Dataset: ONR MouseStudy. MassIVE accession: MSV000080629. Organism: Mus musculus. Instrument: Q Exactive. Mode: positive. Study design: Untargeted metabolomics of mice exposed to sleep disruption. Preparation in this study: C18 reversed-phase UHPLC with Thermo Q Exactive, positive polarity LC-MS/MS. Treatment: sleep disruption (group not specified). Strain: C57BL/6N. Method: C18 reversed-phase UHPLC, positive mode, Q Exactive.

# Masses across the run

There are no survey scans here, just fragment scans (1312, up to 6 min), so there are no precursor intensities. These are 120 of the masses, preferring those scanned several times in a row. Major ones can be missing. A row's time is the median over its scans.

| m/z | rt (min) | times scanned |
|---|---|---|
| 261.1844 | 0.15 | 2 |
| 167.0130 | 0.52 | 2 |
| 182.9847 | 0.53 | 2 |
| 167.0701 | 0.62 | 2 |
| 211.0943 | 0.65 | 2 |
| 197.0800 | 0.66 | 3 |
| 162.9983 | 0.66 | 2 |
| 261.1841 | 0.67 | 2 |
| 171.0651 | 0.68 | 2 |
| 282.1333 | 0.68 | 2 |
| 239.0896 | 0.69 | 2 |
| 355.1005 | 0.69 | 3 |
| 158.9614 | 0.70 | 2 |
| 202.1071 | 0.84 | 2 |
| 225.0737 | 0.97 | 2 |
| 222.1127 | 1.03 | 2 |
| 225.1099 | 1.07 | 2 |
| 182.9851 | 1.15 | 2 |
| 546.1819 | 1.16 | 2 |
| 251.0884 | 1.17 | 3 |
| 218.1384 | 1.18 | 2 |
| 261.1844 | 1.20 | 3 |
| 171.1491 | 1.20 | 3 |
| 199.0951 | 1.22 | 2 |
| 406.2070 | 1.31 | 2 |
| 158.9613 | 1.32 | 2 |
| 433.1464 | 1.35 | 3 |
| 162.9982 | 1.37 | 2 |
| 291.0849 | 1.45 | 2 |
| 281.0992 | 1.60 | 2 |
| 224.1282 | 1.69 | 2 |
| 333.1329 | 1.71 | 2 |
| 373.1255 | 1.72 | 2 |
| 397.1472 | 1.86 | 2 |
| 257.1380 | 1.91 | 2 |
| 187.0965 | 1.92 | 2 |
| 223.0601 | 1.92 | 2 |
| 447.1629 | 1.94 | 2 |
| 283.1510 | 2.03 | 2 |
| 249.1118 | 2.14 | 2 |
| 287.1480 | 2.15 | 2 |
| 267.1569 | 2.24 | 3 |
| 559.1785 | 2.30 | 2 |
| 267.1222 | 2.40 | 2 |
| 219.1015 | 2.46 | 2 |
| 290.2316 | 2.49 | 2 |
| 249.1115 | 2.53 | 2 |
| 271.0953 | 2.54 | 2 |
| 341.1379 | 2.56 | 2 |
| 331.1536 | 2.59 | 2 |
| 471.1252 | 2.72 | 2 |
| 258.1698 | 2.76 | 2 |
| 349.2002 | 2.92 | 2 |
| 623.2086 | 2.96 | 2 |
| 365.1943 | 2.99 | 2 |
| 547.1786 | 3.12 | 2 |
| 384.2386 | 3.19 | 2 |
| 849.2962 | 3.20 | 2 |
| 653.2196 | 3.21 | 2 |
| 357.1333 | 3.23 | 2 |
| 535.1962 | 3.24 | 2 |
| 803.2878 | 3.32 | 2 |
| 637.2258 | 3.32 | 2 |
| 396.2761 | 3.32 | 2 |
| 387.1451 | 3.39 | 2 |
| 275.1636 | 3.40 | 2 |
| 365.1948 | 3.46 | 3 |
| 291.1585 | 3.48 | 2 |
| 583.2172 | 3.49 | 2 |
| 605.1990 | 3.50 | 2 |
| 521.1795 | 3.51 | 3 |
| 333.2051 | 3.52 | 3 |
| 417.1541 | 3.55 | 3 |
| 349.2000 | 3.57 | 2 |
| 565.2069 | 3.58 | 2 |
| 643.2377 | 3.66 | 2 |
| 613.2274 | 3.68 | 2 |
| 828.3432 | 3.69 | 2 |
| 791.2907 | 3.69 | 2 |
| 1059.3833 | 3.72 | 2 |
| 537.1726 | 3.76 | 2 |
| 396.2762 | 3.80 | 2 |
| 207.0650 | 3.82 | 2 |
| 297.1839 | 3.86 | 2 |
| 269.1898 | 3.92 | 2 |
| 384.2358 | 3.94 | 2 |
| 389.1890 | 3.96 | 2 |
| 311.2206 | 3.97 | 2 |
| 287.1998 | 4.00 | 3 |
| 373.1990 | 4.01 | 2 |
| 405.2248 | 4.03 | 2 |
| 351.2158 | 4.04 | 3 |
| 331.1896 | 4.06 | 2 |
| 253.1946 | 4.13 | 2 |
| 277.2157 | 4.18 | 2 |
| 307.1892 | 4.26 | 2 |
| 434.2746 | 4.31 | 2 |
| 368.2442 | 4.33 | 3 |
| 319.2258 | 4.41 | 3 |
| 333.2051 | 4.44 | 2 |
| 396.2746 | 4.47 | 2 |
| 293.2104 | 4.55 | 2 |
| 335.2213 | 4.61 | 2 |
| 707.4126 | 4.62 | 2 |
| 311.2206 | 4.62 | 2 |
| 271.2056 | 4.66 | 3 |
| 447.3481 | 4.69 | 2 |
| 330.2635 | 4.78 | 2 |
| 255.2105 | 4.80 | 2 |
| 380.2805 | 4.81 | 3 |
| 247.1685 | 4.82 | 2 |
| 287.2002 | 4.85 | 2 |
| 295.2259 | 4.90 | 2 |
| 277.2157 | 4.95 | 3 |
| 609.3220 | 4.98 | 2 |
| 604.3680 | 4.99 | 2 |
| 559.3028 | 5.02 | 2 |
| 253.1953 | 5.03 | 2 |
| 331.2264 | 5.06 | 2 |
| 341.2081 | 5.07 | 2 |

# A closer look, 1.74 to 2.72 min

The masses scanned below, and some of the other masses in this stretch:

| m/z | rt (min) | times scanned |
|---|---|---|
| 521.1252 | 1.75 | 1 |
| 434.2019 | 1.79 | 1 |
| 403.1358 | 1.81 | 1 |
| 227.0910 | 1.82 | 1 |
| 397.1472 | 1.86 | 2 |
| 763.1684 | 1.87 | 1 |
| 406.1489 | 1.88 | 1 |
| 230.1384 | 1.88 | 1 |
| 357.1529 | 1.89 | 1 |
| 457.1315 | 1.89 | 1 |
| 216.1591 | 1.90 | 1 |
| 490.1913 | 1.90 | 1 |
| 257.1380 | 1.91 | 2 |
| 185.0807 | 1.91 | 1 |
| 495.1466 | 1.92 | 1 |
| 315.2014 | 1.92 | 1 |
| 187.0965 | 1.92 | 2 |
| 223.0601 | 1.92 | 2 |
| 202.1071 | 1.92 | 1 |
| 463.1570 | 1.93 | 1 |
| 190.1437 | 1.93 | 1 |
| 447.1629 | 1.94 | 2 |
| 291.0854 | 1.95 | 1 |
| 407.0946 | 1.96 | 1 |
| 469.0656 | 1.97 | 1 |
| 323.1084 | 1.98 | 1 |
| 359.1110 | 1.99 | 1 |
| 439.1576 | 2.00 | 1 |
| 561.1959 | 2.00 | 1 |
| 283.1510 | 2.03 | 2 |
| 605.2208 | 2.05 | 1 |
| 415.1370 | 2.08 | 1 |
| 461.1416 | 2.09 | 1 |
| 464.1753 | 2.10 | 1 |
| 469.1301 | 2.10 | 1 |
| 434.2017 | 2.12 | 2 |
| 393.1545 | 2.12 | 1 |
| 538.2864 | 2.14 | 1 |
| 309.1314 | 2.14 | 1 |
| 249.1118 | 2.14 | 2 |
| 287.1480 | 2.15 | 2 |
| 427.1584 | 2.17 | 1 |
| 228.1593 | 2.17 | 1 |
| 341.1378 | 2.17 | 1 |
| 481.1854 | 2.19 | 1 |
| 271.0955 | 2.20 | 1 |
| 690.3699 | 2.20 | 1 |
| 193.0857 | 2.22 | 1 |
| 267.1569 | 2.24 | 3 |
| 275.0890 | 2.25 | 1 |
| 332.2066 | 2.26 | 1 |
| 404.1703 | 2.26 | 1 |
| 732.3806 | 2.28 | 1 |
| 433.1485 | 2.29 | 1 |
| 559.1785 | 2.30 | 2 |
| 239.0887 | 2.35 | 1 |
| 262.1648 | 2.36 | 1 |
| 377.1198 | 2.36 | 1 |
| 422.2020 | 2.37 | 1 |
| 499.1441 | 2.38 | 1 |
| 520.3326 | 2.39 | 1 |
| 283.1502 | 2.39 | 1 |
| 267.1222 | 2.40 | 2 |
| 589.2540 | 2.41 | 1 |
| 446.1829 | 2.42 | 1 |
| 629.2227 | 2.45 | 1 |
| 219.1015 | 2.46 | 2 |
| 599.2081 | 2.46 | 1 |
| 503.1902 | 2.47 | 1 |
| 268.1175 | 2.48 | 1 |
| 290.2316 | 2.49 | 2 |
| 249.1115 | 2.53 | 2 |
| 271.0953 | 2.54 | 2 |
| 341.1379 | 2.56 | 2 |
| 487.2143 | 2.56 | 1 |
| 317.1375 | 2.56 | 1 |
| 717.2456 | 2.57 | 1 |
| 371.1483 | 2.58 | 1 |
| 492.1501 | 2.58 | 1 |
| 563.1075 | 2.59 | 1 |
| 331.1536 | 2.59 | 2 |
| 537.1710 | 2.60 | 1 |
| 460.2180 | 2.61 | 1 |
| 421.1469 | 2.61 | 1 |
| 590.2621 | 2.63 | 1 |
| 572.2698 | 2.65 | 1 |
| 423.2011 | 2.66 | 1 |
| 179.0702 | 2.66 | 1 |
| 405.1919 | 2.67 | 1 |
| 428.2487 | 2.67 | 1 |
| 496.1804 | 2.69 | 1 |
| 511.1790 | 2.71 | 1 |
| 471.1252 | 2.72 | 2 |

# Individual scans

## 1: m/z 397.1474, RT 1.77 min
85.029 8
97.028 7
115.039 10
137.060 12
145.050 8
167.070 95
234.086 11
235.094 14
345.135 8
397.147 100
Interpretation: C17H26NaO9+; most likely C17H26O9 as [M+Na]+. No structure assigned. (p = 0.94).
Ranked candidates for C17H26O9 [M+Na]+: Dihydrosyringin, COc1cc(CCCO)cc(OC)c1OC1OC(CO)C(O)C(O)C1O, p=41%; something else, p=59%
Peak formulas, by exact mass: 397.147 C17H26NaO9+ precursor; 235.094 C11H16NaO4+; 234.086 C11H15NaO4+•; 167.070 C9H11O3+; 145.050 C6H9O4+; 137.060 C8H9O2+; 115.039 C5H7O3+; 97.028 C5H5O2+; 85.029 C4H5O2+

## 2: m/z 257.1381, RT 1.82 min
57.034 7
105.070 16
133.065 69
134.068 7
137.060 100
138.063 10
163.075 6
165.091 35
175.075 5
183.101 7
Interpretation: The ion is C13H21O5+. (p = 1.00). Class: Phenol ethers.
Peak formulas, by exact mass: 183.101 C10H15O3+ loss of C3H6O2; 175.075 C11H11O2+; 165.091 C10H13O2+ loss of C3H8O3; 163.075 C10H11O2+; 137.060 C8H9O2+; 133.065 C9H9O+; 105.070 C8H9+; 57.034 C3H5O+

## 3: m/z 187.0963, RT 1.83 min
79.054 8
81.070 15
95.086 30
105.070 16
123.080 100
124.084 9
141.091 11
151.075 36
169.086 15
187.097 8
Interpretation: Level 3: related to the [M+H]+ ion of Azelaic acid, O=C(O)CCCCCCCC(=O)O, with -H2 (-2.0157 Da). 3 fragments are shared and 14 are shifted. Likely C9H14O4, observed as [M+H]+. The formula is firmer than the structure.
Peak formulas, by exact mass: 187.097 C9H15O4+ precursor; 169.086 C9H13O3+ loss of H2O; 151.075 C9H11O2+ loss of 2 H2O; 141.091 C8H13O2+ loss of CH2O2; 123.080 C8H11O+ loss of CH2O2 + H2O; 105.070 C8H9+; 95.086 C7H11+ loss of C2H4O4; 81.070 C6H9+; 79.054 C6H7+

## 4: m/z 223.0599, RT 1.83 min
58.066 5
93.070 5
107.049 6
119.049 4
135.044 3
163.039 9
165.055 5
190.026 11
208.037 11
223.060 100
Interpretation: C11H11O5+; most likely C11H10O5 as [M+H]+. No structure assigned. (p = 0.97).
Ranked candidates for C11H10O5 [M+H]+: Fraxidin, COc1cc2ccc(=O)oc2c(O)c1OC, p=6%; Isofraxidin, COc1cc2ccc(=O)oc2c(OC)c1O, p=6%; something else, p=88%
Peak formulas, by exact mass: 223.060 C11H11O5+ precursor; 208.037 C10H8O5+•; 190.026 C10H6O4+•; 165.055 C9H9O3+ loss of C2H2O2; 163.039 C9H7O3+ loss of C2H4O2; 135.044 C8H7O2+ loss of C3H4O3; 119.049 C8H7O+; 107.049 C7H7O+; 93.070 C7H9+

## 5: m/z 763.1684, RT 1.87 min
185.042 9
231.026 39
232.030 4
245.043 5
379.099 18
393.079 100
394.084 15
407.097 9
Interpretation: The ion is C32H36NaO20+. (p = 0.99).
Peak formulas, by exact mass: 393.079 C16H18NaO10+; 379.099 C16H20NaO9+; 245.043 C11H10NaO5+; 231.026 C10H8NaO5+; 185.042 C6H10NaO5+

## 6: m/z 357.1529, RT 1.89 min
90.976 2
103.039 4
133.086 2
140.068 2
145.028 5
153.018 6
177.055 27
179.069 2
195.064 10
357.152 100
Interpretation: Small ions: 103.039 C4H7O3+. Formula candidates: C17H25O8+, score 0.26.

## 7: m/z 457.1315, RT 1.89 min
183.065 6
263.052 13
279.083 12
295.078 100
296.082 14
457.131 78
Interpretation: C18H26NaO12+; most likely C18H26O12 as [M+Na]+. No structure assigned. (p = 0.98). Class: Prenol lipids.
Ranked candidates for C18H26O12 [M+Na]+: COC(=O)CC1C(C(=O)OC)=COC(OC2OC(CO)C(O)C(O)C2O)C1=CCO, p=40%; something else, p=60%
Peak formulas, by exact mass: 457.131 C18H26NaO12+ precursor; 295.078 C12H16NaO7+; 279.083 C12H16NaO6+; 263.052 C11H12NaO6+; 183.065 C9H11O4+

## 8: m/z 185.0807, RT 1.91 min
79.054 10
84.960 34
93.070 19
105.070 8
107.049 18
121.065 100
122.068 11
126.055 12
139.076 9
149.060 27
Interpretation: The ion is C9H13O4+. (p = 1.00).
Peak formulas, by exact mass: 149.060 C9H9O2+ loss of 2 H2O; 139.076 C8H11O2+ loss of CH2O2; 121.065 C8H9O+ loss of CH2O2 + H2O; 107.049 C7H7O+ loss of C2H6O3; 105.070 C8H9+ loss of CH4O4; 93.070 C7H9+ loss of C2H4O4; 79.054 C6H7+

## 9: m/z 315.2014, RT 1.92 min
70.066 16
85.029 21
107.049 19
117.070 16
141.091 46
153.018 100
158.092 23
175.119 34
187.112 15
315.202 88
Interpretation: Ion formula probably C14H27N4O4+. (p = 0.64).
Ranked candidates for C14H26N4O4 [M+H]+: CCCCCC(=O)CC(=O)NC(CCCNC(=N)N)C(=O)O (in silico), p=12%; something else, p=88%
Peak formulas, by exact mass: 315.202 C14H27N4O4+ precursor; 175.119 C6H15N4O2+; 158.092 C6H12N3O2+; 153.018 C7H5O4+; 141.091 C8H13O2+; 117.070 C9H9+; 107.049 C7H7O+; 85.029 C4H5O2+; 70.066 C4H8N+

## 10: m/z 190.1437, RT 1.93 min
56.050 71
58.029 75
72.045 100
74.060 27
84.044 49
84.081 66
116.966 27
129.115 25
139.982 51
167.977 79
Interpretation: C9H20NO3+; most likely C9H19NO3 as [M+H]+. No structure assigned. (p = 0.93).
Peak formulas, by exact mass: 84.081 C5H10N+; 84.044 C4H6NO+; 74.060 C3H8NO+; 72.045 C3H6NO+; 58.029 C2H4NO+; 56.050 C3H6N+

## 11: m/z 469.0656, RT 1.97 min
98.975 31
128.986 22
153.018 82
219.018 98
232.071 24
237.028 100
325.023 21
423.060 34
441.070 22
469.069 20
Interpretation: Losses from the precursor: CO to 441.070, CH2O2 to 423.060. Formula candidates: C17H17N4O10S+, score 0.48.

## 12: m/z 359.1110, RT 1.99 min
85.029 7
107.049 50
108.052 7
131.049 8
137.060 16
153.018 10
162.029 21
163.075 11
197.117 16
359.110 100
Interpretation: The ion is C19H19O7+. Possibly formed in the source. (p = 0.93).
Peak formulas, by exact mass: 359.110 C19H19O7+ precursor; 163.075 C10H11O2+; 153.018 C7H5O4+; 137.060 C8H9O2+; 131.049 C9H7O+; 107.049 C7H7O+; 85.029 C4H5O2+

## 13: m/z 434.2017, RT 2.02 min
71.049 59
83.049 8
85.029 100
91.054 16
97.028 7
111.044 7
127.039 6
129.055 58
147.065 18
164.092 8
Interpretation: C19H32NO10+; most likely C19H28O10 as [M+NH4]+. No structure assigned. (p = 1.00). Class: Organooxygen compounds.
Ranked candidates for C19H28O10 [M+NH4]+: hydrangeifolin I, CC1OC(OCC2OC(OCc3ccccc3)C(O)C(O)C2O)C(O)C(O)C1O, p=15%; CC1OC(OC2C(OCc3ccccc3)OC(CO)C(O)C2O)C(O)C(O)C1O, p=12%; something else, p=73%
Peak formulas, by exact mass: 164.092 C6H14NO4+; 147.065 C6H11O4+; 129.055 C6H9O3+; 127.039 C6H7O3+; 111.044 C6H7O2+; 97.028 C5H5O2+; 91.054 C7H7+; 85.029 C4H5O2+; 83.049 C5H7O+; 71.049 C4H7O+

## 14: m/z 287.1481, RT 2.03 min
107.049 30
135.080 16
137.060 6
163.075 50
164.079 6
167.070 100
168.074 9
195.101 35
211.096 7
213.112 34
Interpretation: C14H23O6+; most likely C14H22O6 as [M+H]+. No structure assigned. (p = 0.86).
Ranked candidates for C14H22O6 [M+H]+: COc1cc(CCCO)cc(OC)c1OC(CO)CO, p=14%; something else, p=86%
Peak formulas, by exact mass: 213.112 C11H17O4+ loss of C3H6O2; 211.096 C11H15O4+ loss of C3H8O2; 195.101 C11H15O3+ loss of C3H8O3; 167.070 C9H11O3+; 137.060 C8H9O2+; 135.080 C9H11O+; 107.049 C7H7O+

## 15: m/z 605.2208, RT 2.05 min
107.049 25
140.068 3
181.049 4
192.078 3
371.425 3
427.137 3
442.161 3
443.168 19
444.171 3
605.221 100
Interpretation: Ion formula probably C28H38NaO13+. (p = 0.74).
Ranked candidates for C28H38O13 [M+Na]+: 5,5'-Dimethoxylariciresinol 4-O-glucoside, COc1cc(CC2COC(c3cc(OC)c(OC4OC(CO)C(O)C(O)C4O)c(OC)c3)C2CO)cc(OC)c1O, p=19%; Tortoside B (Manglieside E), COc1cc(C2OCC(Cc3cc(OC)c(OC4OC(CO)C(O)C(O)C4O)c(OC)c3)C2CO)cc(OC)c1O, p=17%; COc1cc(C2CC(CO)C(Cc3cc(OC)c(OC4OC(CO)C(O)C(O)C4O)c(OC)c3)O2)cc(OC)c1O, p=11%; COc1cc(C2c3cc(OC)c(OC)c(O)c3CC(CO)C2CO)cc(OC)c1OC1OC(CO)C(O)C(O)C1O, p=5%; COc1cc(C2OCC(Cc3ccc(OC)c(OC4OC(CO)C(O)C(O)C4O)c3OC)C2CO)cc(OC)c1O, p=3%; something else, p=45%
Peak formulas, by exact mass: 605.221 C28H38NaO13+ precursor; 443.168 C22H28NaO8+; 442.161 C22H27NaO8+•; 427.137 C21H24NaO8+; 192.078 C11H12O3+•; 181.049 C9H9O4+; 107.049 C7H7O+

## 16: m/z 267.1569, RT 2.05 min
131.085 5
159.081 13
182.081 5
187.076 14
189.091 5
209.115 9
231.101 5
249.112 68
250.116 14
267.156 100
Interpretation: Unknown.

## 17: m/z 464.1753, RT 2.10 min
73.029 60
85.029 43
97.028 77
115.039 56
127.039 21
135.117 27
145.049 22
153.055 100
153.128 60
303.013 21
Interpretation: Formula C19H26O12, ion [M+NH4]+. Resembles Gaultherin (C1OC(OCC2OC(Oc3ccccc3C(=O)OC)C(O)C(O)C2O)C(O)C(O)C1O) but not peak for peak; possibly an isomer. Belongs to Organic oxygen compounds / Organooxygen compounds.
Peak formulas, by exact mass: 153.055 C8H9O3+; 145.049 C6H9O4+; 127.039 C6H7O3+; 115.039 C5H7O3+; 97.028 C5H5O2+; 85.029 C4H5O2+; 73.029 C3H5O2+

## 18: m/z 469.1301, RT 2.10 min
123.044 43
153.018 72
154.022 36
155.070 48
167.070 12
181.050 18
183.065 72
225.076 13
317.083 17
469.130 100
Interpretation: Appears at about the same time as scan 17, and the two masses fit one molecule, C19H26O12, as [M+NH4]+ there and [M+Na]+ here. Tentatively Gaultherin, COC(=O)c1ccccc1OC1OC(COC2OCC(O)C(O)C2O)C(O)C(O)C1O or a related isomer (C19H26O12, [M+Na]+). (p = 0.61). Class: Organooxygen compounds. Another ion of the same compound would help confirm this.
Peak formulas, by exact mass: 469.130 C19H26NaO12+ precursor; 317.083 C11H18NaO9+; 225.076 C11H13O5+; 183.065 C9H11O4+; 181.050 C9H9O4+; 167.070 C9H11O3+; 155.070 C8H11O3+; 153.018 C7H5O4+; 123.044 C7H7O2+

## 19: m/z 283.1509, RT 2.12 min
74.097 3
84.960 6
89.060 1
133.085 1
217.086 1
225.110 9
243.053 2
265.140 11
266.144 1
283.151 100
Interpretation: C13H24NaO5+; most likely C13H24O5 as [M+Na]+. No structure assigned. This scan alone may not settle the call. (p = 0.74).
Peak formulas, by exact mass: 283.151 C13H24NaO5+ precursor; 265.140 C13H22NaO4+ loss of H2O; 225.110 C10H18NaO4+ loss of C3H6O; 133.085 C6H13O3+; 89.060 C4H9O2+

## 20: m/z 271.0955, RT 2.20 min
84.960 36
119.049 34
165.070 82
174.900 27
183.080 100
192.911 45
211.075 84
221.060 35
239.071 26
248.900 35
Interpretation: Losses from the precursor: C2H4O2 to 211.075. Formula candidates: C16H15O4+, score 0.39.

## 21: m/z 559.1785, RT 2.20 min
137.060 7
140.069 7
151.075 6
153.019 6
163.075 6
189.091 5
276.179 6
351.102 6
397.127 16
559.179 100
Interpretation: Ion formula probably C26H32NaO12+. (p = 0.84).
Peak formulas, by exact mass: 559.179 C26H32NaO12+ precursor; 397.127 C20H22NaO7+; 189.091 C12H13O2+; 163.075 C10H11O2+; 153.019 C7H5O4+; 151.075 C9H11O2+; 137.060 C8H9O2+

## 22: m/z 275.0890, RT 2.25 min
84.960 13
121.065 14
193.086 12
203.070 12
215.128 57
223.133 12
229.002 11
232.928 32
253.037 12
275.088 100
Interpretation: Ion formula probably C13H16NaO5+. Another ion of the same compound would help confirm this.

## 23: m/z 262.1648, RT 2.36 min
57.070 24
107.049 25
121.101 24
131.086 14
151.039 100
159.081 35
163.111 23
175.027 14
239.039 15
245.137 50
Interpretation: Ion formula probably C12H24NO5+. (p = 0.75).
Peak formulas, by exact mass: 245.137 C12H21O5+ loss of NH3; 163.111 C11H15O+; 159.081 C11H11O+; 131.086 C10H11+; 121.101 C9H13+; 107.049 C7H7O+; 57.070 C4H9+

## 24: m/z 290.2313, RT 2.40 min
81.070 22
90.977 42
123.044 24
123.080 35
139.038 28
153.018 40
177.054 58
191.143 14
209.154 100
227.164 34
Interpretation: Ion formula probably C15H32NO4+. This scan alone may not settle the call. (p = 0.81).
Peak formulas, by exact mass: 227.164 C13H23O3+; 209.154 C13H21O2+; 191.143 C13H19O+; 123.080 C8H11O+; 123.044 C7H7O2+; 81.070 C6H9+

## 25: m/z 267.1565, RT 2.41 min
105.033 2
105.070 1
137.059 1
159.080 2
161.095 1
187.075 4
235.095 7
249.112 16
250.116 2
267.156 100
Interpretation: The ion is C13H24NaO4+. Another ion of the same compound would help confirm this.

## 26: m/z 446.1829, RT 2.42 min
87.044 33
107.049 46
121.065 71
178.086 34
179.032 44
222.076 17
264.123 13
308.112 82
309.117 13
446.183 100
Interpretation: Small ions: 121.065 C8H9O+, 107.049 C7H7O+, 87.044 C4H7O2+.

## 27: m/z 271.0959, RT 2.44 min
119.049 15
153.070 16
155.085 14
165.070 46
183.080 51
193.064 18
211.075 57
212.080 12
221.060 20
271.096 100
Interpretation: Tentatively COc1cc(C=Cc2ccc(O)c(C=O)c2)ccc1O or a related isomer (C16H14O4, [M+H]+). (p = 0.50). Class: Stilbenes.
Ranked candidates for C16H14O4 [M+H]+: COc1cc(C=Cc2ccc(O)c(C=O)c2)ccc1O, p=12%; COc1cc(C=Cc2ccc(O)cc2)cc(C=O)c1O (in silico), p=5%; something else, p=83%
Peak formulas, by exact mass: 271.096 C16H15O4+ precursor; 221.060 C15H9O2+; 211.075 C14H11O2+ loss of C2H4O2; 193.064 C14H9O+ loss of C2H6O3; 183.080 C13H11O+ loss of C3H4O3; 165.070 C13H9+; 155.085 C12H11+; 153.070 C12H9+; 119.049 C8H7O+

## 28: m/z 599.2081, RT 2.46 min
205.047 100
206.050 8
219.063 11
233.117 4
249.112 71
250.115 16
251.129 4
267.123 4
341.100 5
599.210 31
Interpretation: C29H36NaO12+; most likely C29H36O12 as [M+Na]+. No structure assigned. (p = 0.71).
Peak formulas, by exact mass: 599.210 C29H36NaO12+ precursor; 341.100 C17H18NaO6+; 249.112 C14H17O4+; 219.063 C10H12NaO4+; 205.047 C9H10NaO4+

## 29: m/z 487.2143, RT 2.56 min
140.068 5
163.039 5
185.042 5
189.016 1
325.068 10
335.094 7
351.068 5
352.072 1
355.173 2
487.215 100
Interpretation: C21H36NaO11+; most likely C21H36O11 as [M+Na]+. No structure assigned. (p = 0.86).
Peak formulas, by exact mass: 487.215 C21H36NaO11+ precursor; 355.173 C16H28NaO7+; 335.094 C11H20NaO10+; 185.042 C6H10NaO5+; 163.039 C9H7O3+

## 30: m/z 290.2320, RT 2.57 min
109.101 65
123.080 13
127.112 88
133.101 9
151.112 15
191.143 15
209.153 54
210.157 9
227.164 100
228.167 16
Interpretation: C15H32NO4+; most likely C15H28O4 as [M+NH4]+. No structure assigned. (p = 0.85).
Peak formulas, by exact mass: 227.164 C13H23O3+; 209.153 C13H21O2+; 191.143 C13H19O+; 151.112 C10H15O+; 133.101 C10H13+; 127.112 C8H15O+; 123.080 C8H11O+; 109.101 C8H13+

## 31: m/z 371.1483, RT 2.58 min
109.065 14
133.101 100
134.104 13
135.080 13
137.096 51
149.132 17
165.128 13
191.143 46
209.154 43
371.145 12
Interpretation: Ion formula probably C21H23O6+. (p = 0.63).
Peak formulas, by exact mass: 371.145 C21H23O6+ precursor; 191.143 C13H19O+; 165.128 C11H17O+; 149.132 C11H17+; 137.096 C9H13O+; 135.080 C9H11O+; 133.101 C10H13+; 109.065 C7H9O+

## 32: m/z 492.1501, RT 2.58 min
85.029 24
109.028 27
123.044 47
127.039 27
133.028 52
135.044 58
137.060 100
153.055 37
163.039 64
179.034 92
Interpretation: Ion formula probably C23H26NO11+. (p = 0.83).
Peak formulas, by exact mass: 179.034 C9H7O4+; 163.039 C9H7O3+; 153.055 C8H9O3+; 137.060 C8H9O2+; 135.044 C8H7O2+; 133.028 C8H5O2+; 127.039 C6H7O3+; 123.044 C7H7O2+; 109.028 C6H5O2+; 85.029 C4H5O2+

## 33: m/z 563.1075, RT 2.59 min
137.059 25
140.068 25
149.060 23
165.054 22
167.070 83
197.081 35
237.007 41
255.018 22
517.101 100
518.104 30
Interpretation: Losses from the precursor: CH2O2 to 517.101.

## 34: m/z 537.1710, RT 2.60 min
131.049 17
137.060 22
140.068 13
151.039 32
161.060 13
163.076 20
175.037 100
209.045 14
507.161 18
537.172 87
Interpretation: C27H30NaO10+; most likely C27H30O10 as [M+Na]+. No structure assigned. (p = 0.85).
Ranked candidates for C27H30O10 [M+Na]+: COc1cc(C(CO)C(=O)c2ccc(OC(CO)C(O)c3ccc(O)c(OC)c3)c(OC)c2)ccc1O, p=42%; something else, p=58%
Peak formulas, by exact mass: 537.172 C27H30NaO10+ precursor; 507.161 C26H28NaO9+ loss of CH2O; 209.045 C10H9O5+; 175.037 C8H8NaO3+; 163.076 C10H11O2+; 161.060 C10H9O2+; 151.039 C8H7O3+; 137.060 C8H9O2+; 131.049 C9H7O+

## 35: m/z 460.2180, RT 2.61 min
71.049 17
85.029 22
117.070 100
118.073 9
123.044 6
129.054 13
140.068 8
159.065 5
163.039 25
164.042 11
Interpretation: Tentatively CC1OC(OCC2OC(OCC=Cc3ccccc3)C(O)C(O)C2O)C(O)C(O)C1O or a related isomer (C21H30O10, [M+NH4]+). (p = 0.51).
Ranked candidates for C21H30O10 [M+NH4]+: CC1OC(OCC2OC(OCC=Cc3ccccc3)C(O)C(O)C2O)C(O)C(O)C1O, p=33%; something else, p=67%
Peak formulas, by exact mass: 163.039 C9H7O3+; 159.065 C7H11O4+; 129.054 C6H9O3+; 123.044 C7H7O2+; 117.070 C9H9+; 85.029 C4H5O2+; 71.049 C4H7O+

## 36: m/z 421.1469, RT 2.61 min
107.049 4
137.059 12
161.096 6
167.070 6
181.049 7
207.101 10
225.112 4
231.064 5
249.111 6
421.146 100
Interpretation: Formula candidates: C19H26NaO9+, score 0.22.

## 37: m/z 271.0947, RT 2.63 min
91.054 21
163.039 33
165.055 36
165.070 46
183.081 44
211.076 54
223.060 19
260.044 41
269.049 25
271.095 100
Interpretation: Ion formula probably C16H15O4+. This scan alone may not settle the call. (p = 0.72).
Ranked candidates for C16H14O4 [M+H]+: COc1cc(C=Cc2ccc(O)c(C=O)c2)ccc1O, p=8%; COc1cc(C=Cc2ccc(O)cc2)cc(C=O)c1O (in silico), p=3%; something else, p=89%
Peak formulas, by exact mass: 271.095 C16H15O4+ precursor; 211.076 C14H11O2+ loss of C2H4O2; 183.081 C13H11O+ loss of C3H4O3; 165.070 C13H9+; 165.055 C9H9O3+; 163.039 C9H7O3+; 91.054 C7H7+

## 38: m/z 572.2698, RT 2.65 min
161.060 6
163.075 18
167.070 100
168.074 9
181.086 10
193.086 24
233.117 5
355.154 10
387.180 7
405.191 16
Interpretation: Tentatively Ssioriside, COc1cc(CC(CO)C(COC2OCC(O)C(O)C2O)Cc2cc(OC)c(O)c(OC)c2)cc(OC)c1O or a related isomer (C27H38O12, [M+NH4]+). (p = 0.69). Class: Lignan glycosides.
Peak formulas, by exact mass: 405.191 C22H29O7+; 233.117 C14H17O3+; 193.086 C11H13O3+; 181.086 C10H13O3+; 167.070 C9H11O3+; 163.075 C10H11O2+; 161.060 C10H9O2+

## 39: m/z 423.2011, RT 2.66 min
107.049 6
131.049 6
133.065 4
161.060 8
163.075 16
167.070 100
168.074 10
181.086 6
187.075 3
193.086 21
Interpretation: [M+H]+ of C22H30O8; best candidate, uncertain: 5,5'-Dimethoxysecoisolariciresinol, COc1cc(CC(CO)C(CO)Cc2cc(OC)c(O)c(OC)c2)cc(OC)c1O. (p = 0.56). Class: Dibenzylbutane lignans.
Ranked candidates for C22H30O8 [M+H]+: 5,5'-Dimethoxysecoisolariciresinol, COc1cc(CC(CO)C(CO)Cc2cc(OC)c(O)c(OC)c2)cc(OC)c1O, p=56%; COc1cc(CC(O)C(O)CC(O)CCc2cc(OC)c(O)c(OC)c2)ccc1O, p=4%; something else, p=40%
Peak formulas, by exact mass: 193.086 C11H13O3+; 181.086 C10H13O3+; 167.070 C9H11O3+; 163.075 C10H11O2+; 161.060 C10H9O2+; 133.065 C9H9O+; 131.049 C9H7O+; 107.049 C7H7O+

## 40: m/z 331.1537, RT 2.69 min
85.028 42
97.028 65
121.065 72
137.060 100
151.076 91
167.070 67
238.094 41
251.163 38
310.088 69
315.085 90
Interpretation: C19H23O5+; most likely C19H22O5 as [M+H]+. No structure assigned. (p = 0.86).
Peak formulas, by exact mass: 167.070 C9H11O3+; 151.076 C9H11O2+; 137.060 C8H9O2+; 121.065 C8H9O+; 97.028 C5H5O2+; 85.028 C4H5O2+

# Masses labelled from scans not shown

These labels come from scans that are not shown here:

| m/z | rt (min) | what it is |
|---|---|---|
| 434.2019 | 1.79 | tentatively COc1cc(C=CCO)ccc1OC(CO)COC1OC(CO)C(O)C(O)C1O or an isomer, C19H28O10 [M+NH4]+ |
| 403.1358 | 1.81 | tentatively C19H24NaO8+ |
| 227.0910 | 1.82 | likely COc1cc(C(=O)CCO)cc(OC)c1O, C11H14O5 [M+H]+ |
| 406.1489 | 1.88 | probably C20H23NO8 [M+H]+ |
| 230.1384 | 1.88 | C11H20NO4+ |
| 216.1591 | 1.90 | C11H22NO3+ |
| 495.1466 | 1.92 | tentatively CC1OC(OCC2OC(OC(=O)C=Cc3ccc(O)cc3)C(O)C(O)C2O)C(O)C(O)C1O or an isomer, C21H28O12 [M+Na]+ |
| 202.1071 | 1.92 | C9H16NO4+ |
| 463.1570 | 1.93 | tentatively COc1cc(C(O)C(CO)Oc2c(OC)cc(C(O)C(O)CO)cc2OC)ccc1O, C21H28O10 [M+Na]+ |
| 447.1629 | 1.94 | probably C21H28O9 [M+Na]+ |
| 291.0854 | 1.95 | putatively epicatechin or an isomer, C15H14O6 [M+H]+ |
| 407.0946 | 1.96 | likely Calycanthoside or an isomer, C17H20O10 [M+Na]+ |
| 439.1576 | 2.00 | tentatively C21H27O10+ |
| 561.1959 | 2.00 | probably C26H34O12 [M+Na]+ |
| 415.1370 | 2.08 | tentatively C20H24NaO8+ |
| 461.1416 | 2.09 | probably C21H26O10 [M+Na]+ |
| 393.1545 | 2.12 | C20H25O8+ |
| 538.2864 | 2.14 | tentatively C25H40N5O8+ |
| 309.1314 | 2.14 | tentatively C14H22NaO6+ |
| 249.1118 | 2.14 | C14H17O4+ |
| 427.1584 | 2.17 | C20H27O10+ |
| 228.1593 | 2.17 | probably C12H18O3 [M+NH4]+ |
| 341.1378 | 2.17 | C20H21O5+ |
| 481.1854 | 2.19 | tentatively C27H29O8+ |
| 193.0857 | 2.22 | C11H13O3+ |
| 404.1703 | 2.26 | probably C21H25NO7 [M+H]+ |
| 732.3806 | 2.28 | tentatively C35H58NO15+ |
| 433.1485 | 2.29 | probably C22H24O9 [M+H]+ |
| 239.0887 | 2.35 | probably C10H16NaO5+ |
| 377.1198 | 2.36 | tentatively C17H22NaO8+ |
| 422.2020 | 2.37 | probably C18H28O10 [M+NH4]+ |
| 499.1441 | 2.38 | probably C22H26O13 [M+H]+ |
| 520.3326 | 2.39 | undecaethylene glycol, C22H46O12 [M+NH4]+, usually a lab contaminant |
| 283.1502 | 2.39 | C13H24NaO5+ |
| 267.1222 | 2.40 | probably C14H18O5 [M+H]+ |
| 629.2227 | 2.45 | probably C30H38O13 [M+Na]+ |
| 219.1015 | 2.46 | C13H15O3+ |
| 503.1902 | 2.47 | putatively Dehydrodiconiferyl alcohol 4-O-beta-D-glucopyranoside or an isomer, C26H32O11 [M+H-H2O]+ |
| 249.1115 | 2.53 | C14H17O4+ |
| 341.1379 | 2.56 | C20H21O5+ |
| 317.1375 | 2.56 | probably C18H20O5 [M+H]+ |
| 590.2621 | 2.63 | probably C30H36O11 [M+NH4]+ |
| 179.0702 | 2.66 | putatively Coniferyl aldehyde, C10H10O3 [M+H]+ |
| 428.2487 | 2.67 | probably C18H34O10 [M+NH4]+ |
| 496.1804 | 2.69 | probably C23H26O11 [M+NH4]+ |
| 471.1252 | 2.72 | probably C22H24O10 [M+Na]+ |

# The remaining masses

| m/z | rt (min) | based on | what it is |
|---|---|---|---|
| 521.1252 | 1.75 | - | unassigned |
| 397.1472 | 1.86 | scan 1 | probably C17H26O9 [M+Na]+ |
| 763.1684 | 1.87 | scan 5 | C32H36NaO20+ |
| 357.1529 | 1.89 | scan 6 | unassigned |
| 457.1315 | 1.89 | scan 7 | probably C18H26O12 [M+Na]+ |
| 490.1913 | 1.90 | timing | probably [M+NH4]+ of the molecule that gives 495.1466 (C21H28O12) |
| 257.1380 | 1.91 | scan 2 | C13H21O5+ |
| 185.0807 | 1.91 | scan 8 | C9H13O4+ |
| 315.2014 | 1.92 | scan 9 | tentatively C14H27N4O4+ |
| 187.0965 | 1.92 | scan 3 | probably C9H14O4 [M+H]+ |
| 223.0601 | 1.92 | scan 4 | probably C11H10O5 [M+H]+ |
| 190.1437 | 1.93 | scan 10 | probably C9H19NO3 [M+H]+ |
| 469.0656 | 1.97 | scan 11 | unassigned |
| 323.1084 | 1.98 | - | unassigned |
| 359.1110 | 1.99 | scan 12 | probably C19H19O7+ |
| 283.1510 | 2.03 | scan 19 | probably C13H24O5 [M+Na]+ |
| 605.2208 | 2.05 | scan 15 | tentatively C28H38NaO13+ |
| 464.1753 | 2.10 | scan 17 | tentatively Gaultherin or an isomer, C19H26O12 [M+NH4]+ |
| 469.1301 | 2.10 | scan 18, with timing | probably [M+Na]+ of the molecule that gives 464.1753 (tentatively Gaultherin or an isomer) |
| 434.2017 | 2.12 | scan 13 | probably C19H28O10 [M+NH4]+ |
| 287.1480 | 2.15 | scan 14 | probably C14H22O6 [M+H]+ |
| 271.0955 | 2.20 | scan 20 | unassigned |
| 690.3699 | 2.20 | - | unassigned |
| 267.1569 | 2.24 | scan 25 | probably C13H24NaO4+ |
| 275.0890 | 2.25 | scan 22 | tentatively C13H16NaO5+ |
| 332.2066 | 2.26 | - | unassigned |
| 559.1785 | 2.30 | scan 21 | tentatively C26H32NaO12+ |
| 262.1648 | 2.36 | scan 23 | tentatively C12H24NO5+ |
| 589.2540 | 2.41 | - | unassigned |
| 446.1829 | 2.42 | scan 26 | unassigned |
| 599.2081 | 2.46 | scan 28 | probably C29H36O12 [M+Na]+ |
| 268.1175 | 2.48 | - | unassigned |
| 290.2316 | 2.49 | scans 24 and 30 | probably C15H28O4 [M+NH4]+ |
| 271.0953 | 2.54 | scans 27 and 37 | tentatively COc1cc(C=Cc2ccc(O)c(C=O)c2)ccc1O or an isomer, C16H14O4 [M+H]+ |
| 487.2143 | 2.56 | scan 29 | probably C21H36O11 [M+Na]+ |
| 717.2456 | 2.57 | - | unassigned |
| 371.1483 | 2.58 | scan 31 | tentatively C21H23O6+ |
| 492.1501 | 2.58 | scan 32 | tentatively C23H26NO11+ |
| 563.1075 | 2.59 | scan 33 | unassigned |
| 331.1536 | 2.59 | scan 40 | probably C19H22O5 [M+H]+ |
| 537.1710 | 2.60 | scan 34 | probably C27H30O10 [M+Na]+ |
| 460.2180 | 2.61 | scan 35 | tentatively CC1OC(OCC2OC(OCC=Cc3ccccc3)C(O)C(O)C2O)C(O)C(O)C1O or an isomer, C21H30O10 [M+NH4]+ |
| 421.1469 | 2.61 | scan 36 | unassigned |
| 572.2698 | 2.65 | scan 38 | tentatively Ssioriside or an isomer, C27H38O12 [M+NH4]+ |
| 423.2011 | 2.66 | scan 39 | tentatively 5,5'-Dimethoxysecoisolariciresinol, C22H30O8 [M+H]+ |
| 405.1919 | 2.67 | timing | probably [M+H-H2O]+ of the molecule that gives 423.2011 (tentatively 5,5'-Dimethoxysecoisolariciresinol) |
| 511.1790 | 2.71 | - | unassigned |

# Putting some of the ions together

- At 1.92 min, 2 masses probably come from one molecule, tentatively CC1OC(OCC2OC(OC(=O)C=Cc3ccc(O)cc3)C(O)C(O)C2O)C(O)C(O)C1O or an isomer (C21H28O12): 495.1466 [M+Na]+ and 490.1913 [M+NH4]+.
- At 2.10 min, 2 masses probably come from one molecule, tentatively Gaultherin or an isomer (C19H26O12): 464.1753 [M+NH4]+ and 469.1301 [M+Na]+.
- At 2.66 min, 2 masses probably come from one molecule, tentatively 5,5'-Dimethoxysecoisolariciresinol (C22H30O8): 423.2011 [M+H]+ and 405.1919 [M+H-H2O]+.